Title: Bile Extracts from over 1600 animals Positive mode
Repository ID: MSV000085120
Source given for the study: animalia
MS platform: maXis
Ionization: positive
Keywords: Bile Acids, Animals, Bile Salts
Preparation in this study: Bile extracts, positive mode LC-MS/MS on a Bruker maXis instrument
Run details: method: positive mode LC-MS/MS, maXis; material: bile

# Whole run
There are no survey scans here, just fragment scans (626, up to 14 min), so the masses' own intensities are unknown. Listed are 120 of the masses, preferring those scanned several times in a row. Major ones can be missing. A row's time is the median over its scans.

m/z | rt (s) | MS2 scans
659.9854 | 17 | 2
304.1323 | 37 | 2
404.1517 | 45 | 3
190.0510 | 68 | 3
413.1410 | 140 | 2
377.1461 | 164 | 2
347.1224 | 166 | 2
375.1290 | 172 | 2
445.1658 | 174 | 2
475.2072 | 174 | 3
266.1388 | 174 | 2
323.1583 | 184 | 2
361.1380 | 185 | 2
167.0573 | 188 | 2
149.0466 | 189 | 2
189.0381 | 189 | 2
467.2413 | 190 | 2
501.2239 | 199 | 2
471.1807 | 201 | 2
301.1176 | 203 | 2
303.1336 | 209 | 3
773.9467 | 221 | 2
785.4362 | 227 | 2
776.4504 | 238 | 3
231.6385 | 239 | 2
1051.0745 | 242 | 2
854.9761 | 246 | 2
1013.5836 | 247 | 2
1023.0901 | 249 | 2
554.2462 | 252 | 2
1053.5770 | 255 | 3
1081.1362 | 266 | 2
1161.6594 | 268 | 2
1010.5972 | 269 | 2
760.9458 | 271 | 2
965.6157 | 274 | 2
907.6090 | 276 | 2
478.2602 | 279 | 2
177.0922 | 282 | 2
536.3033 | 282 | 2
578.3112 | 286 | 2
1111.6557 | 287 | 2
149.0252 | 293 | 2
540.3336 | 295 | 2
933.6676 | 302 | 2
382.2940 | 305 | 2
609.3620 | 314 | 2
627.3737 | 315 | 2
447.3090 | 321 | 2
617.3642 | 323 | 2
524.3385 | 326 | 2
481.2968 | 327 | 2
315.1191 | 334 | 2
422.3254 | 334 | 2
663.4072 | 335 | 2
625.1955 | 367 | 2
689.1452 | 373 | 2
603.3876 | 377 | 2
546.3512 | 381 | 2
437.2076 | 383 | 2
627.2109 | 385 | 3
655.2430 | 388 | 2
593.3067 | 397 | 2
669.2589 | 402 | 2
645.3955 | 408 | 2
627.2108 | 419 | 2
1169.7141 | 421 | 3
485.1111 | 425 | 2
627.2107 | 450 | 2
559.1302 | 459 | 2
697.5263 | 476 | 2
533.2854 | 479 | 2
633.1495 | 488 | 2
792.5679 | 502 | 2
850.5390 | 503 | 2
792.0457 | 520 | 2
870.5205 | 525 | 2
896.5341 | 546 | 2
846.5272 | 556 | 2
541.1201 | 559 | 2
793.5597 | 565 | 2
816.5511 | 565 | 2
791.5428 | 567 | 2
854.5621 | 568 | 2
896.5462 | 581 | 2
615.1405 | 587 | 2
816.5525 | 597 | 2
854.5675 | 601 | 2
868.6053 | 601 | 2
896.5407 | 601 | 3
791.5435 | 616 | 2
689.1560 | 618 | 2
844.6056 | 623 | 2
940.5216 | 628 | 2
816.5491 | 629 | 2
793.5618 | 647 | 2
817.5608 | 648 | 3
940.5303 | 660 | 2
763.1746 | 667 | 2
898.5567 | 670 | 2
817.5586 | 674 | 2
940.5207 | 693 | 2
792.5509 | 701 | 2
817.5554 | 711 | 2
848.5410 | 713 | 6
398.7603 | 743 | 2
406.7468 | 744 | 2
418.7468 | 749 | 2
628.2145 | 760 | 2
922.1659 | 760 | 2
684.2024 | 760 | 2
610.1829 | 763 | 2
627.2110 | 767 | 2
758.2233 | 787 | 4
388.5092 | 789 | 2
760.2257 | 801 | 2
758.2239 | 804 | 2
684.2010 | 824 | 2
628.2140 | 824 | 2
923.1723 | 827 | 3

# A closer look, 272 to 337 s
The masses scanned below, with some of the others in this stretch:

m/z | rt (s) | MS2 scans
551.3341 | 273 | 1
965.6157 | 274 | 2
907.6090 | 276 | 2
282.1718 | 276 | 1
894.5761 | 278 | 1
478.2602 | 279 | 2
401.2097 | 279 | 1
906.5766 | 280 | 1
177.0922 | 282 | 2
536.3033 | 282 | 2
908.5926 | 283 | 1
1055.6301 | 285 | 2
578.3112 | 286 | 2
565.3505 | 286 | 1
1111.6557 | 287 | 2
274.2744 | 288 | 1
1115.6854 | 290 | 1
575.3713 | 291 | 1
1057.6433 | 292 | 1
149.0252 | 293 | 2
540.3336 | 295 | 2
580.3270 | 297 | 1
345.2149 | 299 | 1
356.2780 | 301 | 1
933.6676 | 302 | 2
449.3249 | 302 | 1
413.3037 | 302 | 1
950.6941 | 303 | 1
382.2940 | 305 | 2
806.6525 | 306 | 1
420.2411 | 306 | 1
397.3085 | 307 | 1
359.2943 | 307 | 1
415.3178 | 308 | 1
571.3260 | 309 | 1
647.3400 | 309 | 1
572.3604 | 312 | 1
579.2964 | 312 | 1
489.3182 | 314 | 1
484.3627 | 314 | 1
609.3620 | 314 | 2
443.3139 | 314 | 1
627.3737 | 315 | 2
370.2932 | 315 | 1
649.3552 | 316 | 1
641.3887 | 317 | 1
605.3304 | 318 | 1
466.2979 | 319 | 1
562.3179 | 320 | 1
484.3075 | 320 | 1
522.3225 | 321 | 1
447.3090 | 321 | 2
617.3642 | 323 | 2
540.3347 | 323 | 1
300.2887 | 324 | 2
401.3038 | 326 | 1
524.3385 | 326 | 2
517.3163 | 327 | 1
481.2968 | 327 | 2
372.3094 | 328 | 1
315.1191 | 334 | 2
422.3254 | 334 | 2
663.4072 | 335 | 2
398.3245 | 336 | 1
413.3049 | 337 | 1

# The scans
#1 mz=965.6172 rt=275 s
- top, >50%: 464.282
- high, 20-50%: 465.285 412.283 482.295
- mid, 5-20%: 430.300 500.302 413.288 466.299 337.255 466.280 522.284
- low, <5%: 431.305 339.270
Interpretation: Best ion formula, uncertain: C54H93O10S2+. This ion alone may not settle the call. Confidence 0.71.
Peak formulas, by exact mass:
- 339.270: C24H35O+

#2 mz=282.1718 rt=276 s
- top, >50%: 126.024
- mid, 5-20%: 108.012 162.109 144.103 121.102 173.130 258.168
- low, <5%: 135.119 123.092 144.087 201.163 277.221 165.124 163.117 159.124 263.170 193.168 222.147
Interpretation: By mass alone: 144.103 C7H14NO2+, 121.102 C9H13+. Formula: undetermined. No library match.

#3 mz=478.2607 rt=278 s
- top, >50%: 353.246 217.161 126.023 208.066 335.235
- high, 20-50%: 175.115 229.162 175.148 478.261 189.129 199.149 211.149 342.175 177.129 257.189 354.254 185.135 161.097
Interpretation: C26H40NO5S+; most likely C26H39NO5S as [M+H]+. No structure assigned. Confidence 0.90. Class: Steroids and steroid derivatives.
Ranked candidates:
- CC(CCC(=O)NCCS(=O)(=O)O)C1CCC2C3C=CC4=CC(=O)CCC4(C)C3CCC12C as [M+H]+ (in silico): 0.17
- CC(CCC(=O)NCCS(=O)(=O)O)C1CCC2C3C(O)CC4=CC(=O)CCC4(C)C3CCC12C as [M+H-H2O]+: 0.06
- none of these: 0.77
Peak formulas, by exact mass:
- 126.023: C2H8NO3S+
- 161.097: C11H13O+
- 175.115: C9H19OS+
- 175.148: C13H19+
- 177.129: C12H17O+
- 185.135: C11H21S+
- 189.129: C13H17O+
- 199.149: C15H19+
- 208.066: C7H14NO4S+
- 211.149: C16H19+
- 217.161: C15H21O+
- 229.162: C13H25OS+
- 257.189: C18H25O+
- 342.175: C17H28NO4S+
- 478.261: precursor

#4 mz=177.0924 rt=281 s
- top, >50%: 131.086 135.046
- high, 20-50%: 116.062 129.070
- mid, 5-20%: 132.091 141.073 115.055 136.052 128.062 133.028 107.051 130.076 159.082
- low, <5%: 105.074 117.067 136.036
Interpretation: C11H13O2+; most likely C11H12O2 as [M+H]+. No structure assigned. Confidence 0.80.
Peak formulas, by exact mass:
- 115.055: C9H7+ (loss of C2H6O2)
- 129.070: C10H9+ (loss of CH4O2)
- 131.086: C10H11+ (loss of CH2O2)
- 133.028: C8H5O2+ (loss of C3H8)
- 159.082: C11H11O+ (loss of H2O)

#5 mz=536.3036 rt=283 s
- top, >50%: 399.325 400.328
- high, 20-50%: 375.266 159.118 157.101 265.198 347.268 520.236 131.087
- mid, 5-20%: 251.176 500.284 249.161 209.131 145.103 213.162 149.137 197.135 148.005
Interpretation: Mass differences fit 2 H2O to 500.284. By mass alone: 159.118 C12H15+, 131.087 C10H11+. Formula: undetermined. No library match.

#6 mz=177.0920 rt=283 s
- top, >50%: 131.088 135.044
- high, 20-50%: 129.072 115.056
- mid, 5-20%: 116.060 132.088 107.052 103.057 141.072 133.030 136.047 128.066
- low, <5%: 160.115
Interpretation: Mass differences fit CH2O2 to 131.088. By mass alone: 129.072 C10H9+, 115.056 C9H7+. Formula: undetermined. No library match.

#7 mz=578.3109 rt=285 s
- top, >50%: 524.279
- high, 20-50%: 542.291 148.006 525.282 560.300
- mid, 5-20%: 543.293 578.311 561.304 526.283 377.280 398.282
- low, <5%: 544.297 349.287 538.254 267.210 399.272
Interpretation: Level 3: related to the [M+Na]+ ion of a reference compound, CC(CCC(O)C(C)C(=O)NCCS(=O)(=O)O)C1CCC2C3C(O)CC4CC(O)CCC4(C)C3CC(O)C12C, with -H2O (-18.0106 Da). That gives C29H49NNaO7S+. The link is tentative.
Peak formulas, by exact mass:
- 148.006: C4H6NO3S+
- 377.280: C25H38NaO+
- 560.300: C29H47NNaO6S+ (loss of H2O)
- 578.311: precursor

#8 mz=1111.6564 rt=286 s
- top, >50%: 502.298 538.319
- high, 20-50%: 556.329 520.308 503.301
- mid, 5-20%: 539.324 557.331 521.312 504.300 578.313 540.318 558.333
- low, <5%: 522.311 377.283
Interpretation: Best ion formula, uncertain: C58H99N2O14S2+. Some main peaks are unassigned, so the spectrum may be mixed.

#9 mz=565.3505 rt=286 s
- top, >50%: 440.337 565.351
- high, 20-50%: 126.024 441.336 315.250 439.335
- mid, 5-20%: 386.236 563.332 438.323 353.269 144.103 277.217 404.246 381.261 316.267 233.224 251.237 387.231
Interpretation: C27H53N2O8S+; most likely C27H52N2O8S as [M+H]+. No structure assigned. Confidence 0.90. Class: Fatty Acyls.
Ranked candidates for C27H52N2O8S [M+H]+:
- C[N+](C)(C)CC(CC(=O)[O-])OC(=O)CCCCCCCCCCCCCCCCC(=O)NCCS(=O)(=O)O (in silico): 0.22
- none of these: 0.78
Peak formulas, by exact mass:
- 126.024: C2H8NO3S+
- 144.103: C7H14NO2+
- 233.224: C12H29N2O2+
- 251.237: C17H31O+
- 277.217: C18H29O2+
- 316.267: C18H38NOS+
- 353.269: C21H37O4+
- 381.261: C17H37N2O7+
- 386.236: C20H36NO4S+
- 387.231: C19H35N2O4S+
- 404.246: C20H38NO5S+
- 439.335: C25H47N2O2S+
- 440.337: C25H46NO5+
- 441.336: C24H45N2O5+
- 565.351: precursor

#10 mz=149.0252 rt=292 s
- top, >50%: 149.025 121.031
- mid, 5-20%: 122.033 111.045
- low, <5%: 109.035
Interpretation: Mass differences fit CO to 121.031. Candidate ion formulas, none certain: C5H9O3S+ 0.30. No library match.

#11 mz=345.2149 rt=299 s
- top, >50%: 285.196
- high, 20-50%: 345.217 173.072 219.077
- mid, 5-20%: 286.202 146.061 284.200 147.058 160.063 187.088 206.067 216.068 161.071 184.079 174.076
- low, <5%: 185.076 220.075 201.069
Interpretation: C20H29N2O3+; most likely C20H28N2O3 as [M+H]+. No structure assigned. Confidence 0.84.
Peak formulas, by exact mass:
- 146.061: C9H8NO+
- 161.071: C9H9N2O+
- 173.072: C10H9N2O+
- 187.088: C11H11N2O+
- 216.068: C12H10NO3+
- 219.077: C11H11N2O3+
- 285.196: C18H25N2O+ (loss of C2H4O2)
- 345.217: precursor

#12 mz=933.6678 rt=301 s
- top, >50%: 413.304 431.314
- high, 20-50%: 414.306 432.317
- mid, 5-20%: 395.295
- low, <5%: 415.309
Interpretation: Composition C54H93O12+; not identified further.

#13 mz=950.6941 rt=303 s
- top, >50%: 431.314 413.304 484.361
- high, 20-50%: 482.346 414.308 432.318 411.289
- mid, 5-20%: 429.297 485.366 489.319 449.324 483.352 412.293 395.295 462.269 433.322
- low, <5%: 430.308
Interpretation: Likely CC(CCC(O)C(C)C(=O)O)C1CCC2C3C(O)CC4CC(O)CCC4(C)C3CC(O)C12C or a close isomer (C27H46O6, [2M+NH4]+). Confidence 0.73. Class: Steroids and steroid derivatives. This ion alone may not settle the call.
Peak formulas, by exact mass:
- 395.295: C27H39O2+
- 411.289: C27H39O3+
- 413.304: C27H41O3+
- 431.314: C27H43O4+

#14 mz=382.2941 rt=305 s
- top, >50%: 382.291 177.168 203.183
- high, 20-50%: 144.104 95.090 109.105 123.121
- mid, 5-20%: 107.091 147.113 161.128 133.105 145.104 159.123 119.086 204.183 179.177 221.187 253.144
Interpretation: By mass alone: 159.123 C6H15N4O+, 147.113 C6H15N2O2+, 119.086 C9H11+. Formula: undetermined. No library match.

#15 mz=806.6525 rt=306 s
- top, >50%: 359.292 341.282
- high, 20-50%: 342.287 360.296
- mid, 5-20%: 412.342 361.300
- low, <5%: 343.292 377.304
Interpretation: Best ion formula, uncertain: C48H88NO8+. This ion alone may not settle the call.

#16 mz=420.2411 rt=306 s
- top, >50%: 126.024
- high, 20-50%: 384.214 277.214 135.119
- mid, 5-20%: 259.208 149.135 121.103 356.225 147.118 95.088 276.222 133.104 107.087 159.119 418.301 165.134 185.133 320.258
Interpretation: By mass alone: 147.118 C11H15+, 121.103 C9H13+, 107.087 C8H11+. Formula: undetermined. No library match.

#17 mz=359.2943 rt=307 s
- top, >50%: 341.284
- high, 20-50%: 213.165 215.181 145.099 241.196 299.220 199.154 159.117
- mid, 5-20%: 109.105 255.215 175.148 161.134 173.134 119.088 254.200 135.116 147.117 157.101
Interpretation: Composition C24H39O2+; not identified further. Confidence 1.00. Class: Steroids and steroid derivatives.
Peak formulas, by exact mass:
- 135.116: C10H15+
- 147.117: C11H15+
- 157.101: C12H13+
- 159.117: C12H15+
- 161.134: C12H17+
- 173.134: C13H17+
- 175.148: C13H19+
- 213.165: C16H21+
- 215.181: C16H23+
- 241.196: C18H25+
- 341.284: C24H37O+ (loss of H2O)

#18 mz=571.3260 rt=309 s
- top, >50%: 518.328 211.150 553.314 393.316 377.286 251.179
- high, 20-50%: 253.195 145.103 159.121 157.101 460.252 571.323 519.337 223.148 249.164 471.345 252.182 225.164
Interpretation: Best ion formula, uncertain: C33H47O8+. Confidence 0.52.
Peak formulas, by exact mass:
- 157.101: C12H13+
- 211.150: C16H19+
- 223.148: C17H19+
- 225.164: C17H21+
- 249.164: C19H21+
- 251.179: C19H23+
- 253.195: C19H25+
- 377.286: C27H37O+
- 393.316: C28H41O+
- 471.345: C30H47O4+ (loss of C3O4)
- 553.314: C33H45O7+ (loss of H2O)
- 571.323: precursor

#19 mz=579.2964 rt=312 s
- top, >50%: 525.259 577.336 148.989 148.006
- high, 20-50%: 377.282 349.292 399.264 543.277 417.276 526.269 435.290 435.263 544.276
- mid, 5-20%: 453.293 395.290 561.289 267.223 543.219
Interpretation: Mass differences fit H2O to 561.289, 2 H2O to 543.277. Formula: undetermined. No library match.

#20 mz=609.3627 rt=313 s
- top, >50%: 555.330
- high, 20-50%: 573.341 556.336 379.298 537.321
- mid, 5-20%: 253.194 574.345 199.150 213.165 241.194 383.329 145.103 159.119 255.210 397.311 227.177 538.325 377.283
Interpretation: Best ion formula, uncertain: C33H53O10+. Confidence 0.81.
Peak formulas, by exact mass:
- 159.119: C12H15+
- 199.150: C15H19+
- 213.165: C16H21+
- 255.210: C19H27+
- 397.311: C27H41O2+
- 537.321: C33H45O6+
- 555.330: C33H47O7+ (loss of 3 H2O)
- 573.341: C33H49O8+ (loss of 2 H2O)

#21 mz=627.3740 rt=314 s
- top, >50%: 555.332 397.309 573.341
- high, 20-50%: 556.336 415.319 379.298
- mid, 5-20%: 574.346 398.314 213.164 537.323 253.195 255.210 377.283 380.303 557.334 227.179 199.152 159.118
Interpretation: C33H55O11+; most likely C33H54O11 as [M+H]+. No structure assigned. Confidence 0.90. Class: Steroids and steroid derivatives.
Peak formulas, by exact mass:
- 159.118: C12H15+
- 213.164: C16H21+
- 227.179: C17H23+
- 253.195: C19H25+
- 255.210: C19H27+
- 397.309: C27H41O2+
- 415.319: C27H43O3+
- 537.323: C33H45O6+
- 555.332: C33H47O7+
- 573.341: C33H49O8+ (loss of 3 H2O)

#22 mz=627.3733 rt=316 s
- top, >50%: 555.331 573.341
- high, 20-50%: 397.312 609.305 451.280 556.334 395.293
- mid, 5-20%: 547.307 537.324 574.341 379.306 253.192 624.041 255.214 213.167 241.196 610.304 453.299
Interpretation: Best ion formula, uncertain: C33H55O11+. Confidence 0.78.
Peak formulas, by exact mass:
- 241.196: C18H25+
- 379.306: C20H43O6+
- 397.312: C27H41O2+
- 537.324: C33H45O6+
- 555.331: C33H47O7+
- 573.341: C33H49O8+ (loss of 3 H2O)

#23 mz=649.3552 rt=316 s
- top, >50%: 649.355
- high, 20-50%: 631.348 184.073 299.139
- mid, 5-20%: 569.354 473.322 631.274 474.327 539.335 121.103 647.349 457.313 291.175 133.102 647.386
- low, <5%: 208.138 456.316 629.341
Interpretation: Elutes with scan 21, and together they fit one molecule, C33H54O11, as [M+H]+ there and [M+Na]+ here. Going by this scan only: Mass differences fit H2O to 631.348. By mass alone: 133.102 C10H13+, 121.103 C9H13+. Formula: undetermined. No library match.

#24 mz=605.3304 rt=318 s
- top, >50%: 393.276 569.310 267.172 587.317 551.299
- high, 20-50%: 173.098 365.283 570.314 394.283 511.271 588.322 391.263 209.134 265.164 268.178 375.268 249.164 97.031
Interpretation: Best ion formula, uncertain: C33H49O10+.

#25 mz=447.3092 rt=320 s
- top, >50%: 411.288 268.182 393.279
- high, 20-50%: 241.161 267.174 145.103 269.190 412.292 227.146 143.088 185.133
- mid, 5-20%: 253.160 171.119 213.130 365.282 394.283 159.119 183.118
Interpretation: Tentatively 7alpha,12alpha-dihydroxy-3-oxocholest-4-en-27-oic acid, CC(CCCC(C)C1CCC2C3C(O)CC4=CC(=O)CCC4(C)C3CC(O)C12C)C(=O)O or a related isomer (C27H42O5, [M+H]+). Confidence 0.52. Class: Steroids and steroid derivatives.
Ranked candidates for C27H42O5 [M+H]+:
- 7alpha,12alpha-dihydroxy-3-oxocholest-4-en-27-oic acid, CC(CCCC(C)C1CCC2C3C(O)CC4=CC(=O)CCC4(C)C3CC(O)C12C)C(=O)O: 0.49
- CC(CCC(=O)C(C)(C)O)C1CCC2C3C(O)CC4=CC(=O)CCC4(C)C3CC(O)C12C: 0.05
- none of these: 0.46
Peak formulas, by exact mass:
- 145.103: C11H13+
- 183.118: C14H15+
- 185.133: C14H17+
- 213.130: C15H17O+
- 227.146: C16H19O+
- 241.161: C17H21O+
- 269.190: C19H25O+
- 393.279: C27H37O2+ (loss of 3 H2O)
- 411.288: C27H39O3+ (loss of 2 H2O)

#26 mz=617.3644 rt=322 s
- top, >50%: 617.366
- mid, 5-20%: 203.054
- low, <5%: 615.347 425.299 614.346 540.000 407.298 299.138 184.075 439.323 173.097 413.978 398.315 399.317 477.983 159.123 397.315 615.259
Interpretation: Best ion formula, uncertain: C33H54NaO9+.

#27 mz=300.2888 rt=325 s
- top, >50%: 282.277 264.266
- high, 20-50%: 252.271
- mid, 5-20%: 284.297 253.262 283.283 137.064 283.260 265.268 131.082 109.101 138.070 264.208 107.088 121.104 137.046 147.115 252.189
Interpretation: C18H38NO2+; most likely C18H37NO2 as [M+H]+. No structure assigned.

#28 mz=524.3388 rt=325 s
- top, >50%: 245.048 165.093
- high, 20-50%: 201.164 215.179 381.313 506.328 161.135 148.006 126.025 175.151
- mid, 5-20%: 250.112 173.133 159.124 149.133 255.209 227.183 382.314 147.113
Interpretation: C29H50NO5S+; most likely C29H51NO6S as [M+H-H2O]+. No structure assigned. Confidence 0.74. Class: Steroids and steroid derivatives. A better scan would help confirm this.
Ranked candidates for C29H51NO6S [M+H-H2O]+:
- 3alpha,7alpha-dihydroxy-5beta-cholestan-26-oyl taurine, CC(CCCC(C)C1CCC2C3C(O)CC4CC(O)CCC4(C)C3CCC12C)C(=O)NCCS(=O)(=O)O: 0.20
- none of these: 0.80
Peak formulas, by exact mass:
- 148.006: C4H6NO3S+
- 149.133: C11H17+
- 165.093: C10H13O2+
- 173.133: C13H17+
- 175.151: C10H23S+
- 201.164: C15H21+
- 215.179: C16H23+
- 227.183: C14H27S+
- 245.048: C10H13O5S+
- 250.112: C10H20NO4S+
- 506.328: C29H48NO4S+ (loss of H2O)

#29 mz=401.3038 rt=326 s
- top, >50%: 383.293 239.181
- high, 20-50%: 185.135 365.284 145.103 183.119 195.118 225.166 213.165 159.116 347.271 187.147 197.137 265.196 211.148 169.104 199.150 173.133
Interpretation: Composition C26H41O3+; not identified further. Confidence 0.99.
Peak formulas, by exact mass:
- 159.116: C12H15+
- 173.133: C13H17+
- 183.119: C14H15+
- 195.118: C15H15+
- 211.148: C16H19+
- 213.165: C16H21+
- 225.166: C17H21+
- 239.181: C18H23+
- 365.284: C26H37O+ (loss of 2 H2O)
- 383.293: C26H39O2+ (loss of H2O)

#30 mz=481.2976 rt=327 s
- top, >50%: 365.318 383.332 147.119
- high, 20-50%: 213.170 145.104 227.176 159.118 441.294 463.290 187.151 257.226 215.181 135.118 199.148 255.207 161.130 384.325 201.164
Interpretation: C27H45O5S+; most likely C27H48O7S as [M+H-2H2O]+. No structure assigned. Confidence 0.80. Class: Steroids and steroid derivatives.
Peak formulas, by exact mass:
- 135.118: C10H15+
- 159.118: C12H15+
- 187.151: C11H23S+
- 199.148: C15H19+
- 201.164: C15H21+
- 213.170: C13H25S+
- 215.181: C16H23+
- 257.226: C19H29+
- 383.332: C27H43O+ (loss of H2O4S)
- 463.290: C27H43O4S+ (loss of H2O)

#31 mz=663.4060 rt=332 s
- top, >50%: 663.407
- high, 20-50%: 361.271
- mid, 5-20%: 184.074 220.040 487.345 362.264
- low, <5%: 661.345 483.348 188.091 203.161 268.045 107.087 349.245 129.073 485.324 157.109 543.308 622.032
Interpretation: Mass differences fit C6H12O6 to 483.348. Formula: undetermined. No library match.

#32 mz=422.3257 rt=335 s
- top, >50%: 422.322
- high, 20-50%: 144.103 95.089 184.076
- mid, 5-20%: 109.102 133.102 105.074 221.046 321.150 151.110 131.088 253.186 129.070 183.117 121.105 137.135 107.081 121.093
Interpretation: By mass alone: 144.103 C7H14NO2+, 133.102 C10H13+, 129.070 C10H9+, 109.102 C8H13+, 107.081 C3H11N2O2+. Formula: undetermined. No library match.

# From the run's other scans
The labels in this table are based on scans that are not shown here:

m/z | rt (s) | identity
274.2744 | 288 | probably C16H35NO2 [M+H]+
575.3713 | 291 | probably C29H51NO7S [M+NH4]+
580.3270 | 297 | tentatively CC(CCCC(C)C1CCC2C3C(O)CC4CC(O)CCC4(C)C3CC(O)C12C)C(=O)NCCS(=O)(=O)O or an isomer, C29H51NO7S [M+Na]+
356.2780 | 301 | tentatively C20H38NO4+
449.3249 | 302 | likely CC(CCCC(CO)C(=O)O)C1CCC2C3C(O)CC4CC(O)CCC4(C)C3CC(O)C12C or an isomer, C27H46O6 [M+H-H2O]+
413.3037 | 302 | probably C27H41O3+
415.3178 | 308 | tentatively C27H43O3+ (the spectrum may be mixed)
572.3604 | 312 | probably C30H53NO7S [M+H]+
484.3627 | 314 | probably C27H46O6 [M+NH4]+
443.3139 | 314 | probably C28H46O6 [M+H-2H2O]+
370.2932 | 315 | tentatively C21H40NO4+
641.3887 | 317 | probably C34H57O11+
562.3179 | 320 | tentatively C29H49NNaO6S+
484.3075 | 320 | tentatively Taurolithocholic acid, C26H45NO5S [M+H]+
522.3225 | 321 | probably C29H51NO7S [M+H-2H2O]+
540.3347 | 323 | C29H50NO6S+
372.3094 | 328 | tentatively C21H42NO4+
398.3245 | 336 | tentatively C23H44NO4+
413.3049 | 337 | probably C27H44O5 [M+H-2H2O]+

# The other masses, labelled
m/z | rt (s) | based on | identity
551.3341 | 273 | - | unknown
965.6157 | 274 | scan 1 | tentatively C54H93O10S2+
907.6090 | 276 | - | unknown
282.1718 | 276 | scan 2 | unknown
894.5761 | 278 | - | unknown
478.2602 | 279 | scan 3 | probably C26H39NO5S [M+H]+
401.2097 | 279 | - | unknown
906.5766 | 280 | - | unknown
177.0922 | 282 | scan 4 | probably C11H12O2 [M+H]+
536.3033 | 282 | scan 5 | unknown
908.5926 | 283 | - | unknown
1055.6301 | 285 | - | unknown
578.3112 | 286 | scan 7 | C29H49NNaO7S+
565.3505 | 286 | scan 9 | probably C27H52N2O8S [M+H]+
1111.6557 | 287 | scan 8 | tentatively C58H99N2O14S2+ (the spectrum may be mixed)
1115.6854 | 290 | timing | probably [2M+H]+ of the molecule that gives 575.3713 (C29H51NO7S)
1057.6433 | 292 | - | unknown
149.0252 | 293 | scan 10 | unknown
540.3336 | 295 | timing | probably [M+H-H2O]+ of the molecule that gives 575.3713 (C29H51NO7S)
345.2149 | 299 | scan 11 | probably C20H28N2O3 [M+H]+
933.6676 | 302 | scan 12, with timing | probably [2M+H]+ of the molecule that gives 449.3249 (C27H46O6)
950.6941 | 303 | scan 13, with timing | likely CC(CCC(O)C(C)C(=O)O)C1CCC2C3C(O)CC4CC(O)CCC4(C)C3CC(O)C12C or an isomer, C27H46O6 [2M+NH4]+, though it may just be [2M+NH4]+ of the molecule that gives 449.3249 (C27H46O6)
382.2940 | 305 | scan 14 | unknown
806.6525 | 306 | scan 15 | tentatively C48H88NO8+
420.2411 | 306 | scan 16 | unknown
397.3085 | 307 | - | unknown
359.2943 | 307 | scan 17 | C24H39O2+
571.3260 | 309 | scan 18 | tentatively C33H47O8+
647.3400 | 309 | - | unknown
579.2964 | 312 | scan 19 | unknown
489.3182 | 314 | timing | probably [M+Na]+ of the molecule that gives 484.3627 (C27H46O6)
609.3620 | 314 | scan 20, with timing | probably [M+H-H2O]+ of the molecule that gives 627.3737 (C33H54O11)
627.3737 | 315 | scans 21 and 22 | probably C33H54O11 [M+H]+
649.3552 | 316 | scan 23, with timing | probably [M+Na]+ of the molecule that gives 627.3737 (C33H54O11)
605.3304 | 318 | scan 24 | tentatively C33H49O10+
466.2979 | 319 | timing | probably [M+H-H2O]+ of the molecule that gives 484.3075 (tentatively Taurolithocholic acid)
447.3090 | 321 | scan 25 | tentatively 7alpha,12alpha-dihydroxy-3-oxocholest-4-en-27-oic acid or an isomer, C27H42O5 [M+H]+
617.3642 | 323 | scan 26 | tentatively C33H54NaO9+
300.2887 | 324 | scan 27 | probably C18H37NO2 [M+H]+
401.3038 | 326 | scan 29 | C26H41O3+
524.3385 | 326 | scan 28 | probably C29H51NO6S [M+H-H2O]+
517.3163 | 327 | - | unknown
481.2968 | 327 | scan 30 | probably C27H48O7S [M+H-2H2O]+
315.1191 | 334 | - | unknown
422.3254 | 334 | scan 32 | unknown
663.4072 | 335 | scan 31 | unknown

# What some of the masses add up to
- At 291 s, 3 masses probably come from one molecule, C29H51NO7S: 575.3713 [M+NH4]+, 540.3336 [M+H-H2O]+ and 1115.6854 [2M+H]+.
- At 302 s, 2 masses probably come from one molecule, likely CC(CCCC(CO)C(=O)O)C1CCC2C3C(O)CC4CC(O)CCC4(C)C3CC(O)C12C or an isomer (C27H46O6): 449.3249 [M+H-H2O]+ and 933.6676 [2M+H]+.
- At 314 s, 2 masses probably come from one molecule, C27H46O6: 484.3627 [M+NH4]+ and 489.3182 [M+Na]+.
- At 315 s, 3 masses probably come from one molecule, C33H54O11: 627.3737 [M+H]+, 649.3552 [M+Na]+ and 609.3620 [M+H-H2O]+.
- At 320 s, 2 masses probably come from one molecule, tentatively Taurolithocholic acid (C26H45NO5S): 484.3075 [M+H]+ and 466.2979 [M+H-H2O]+.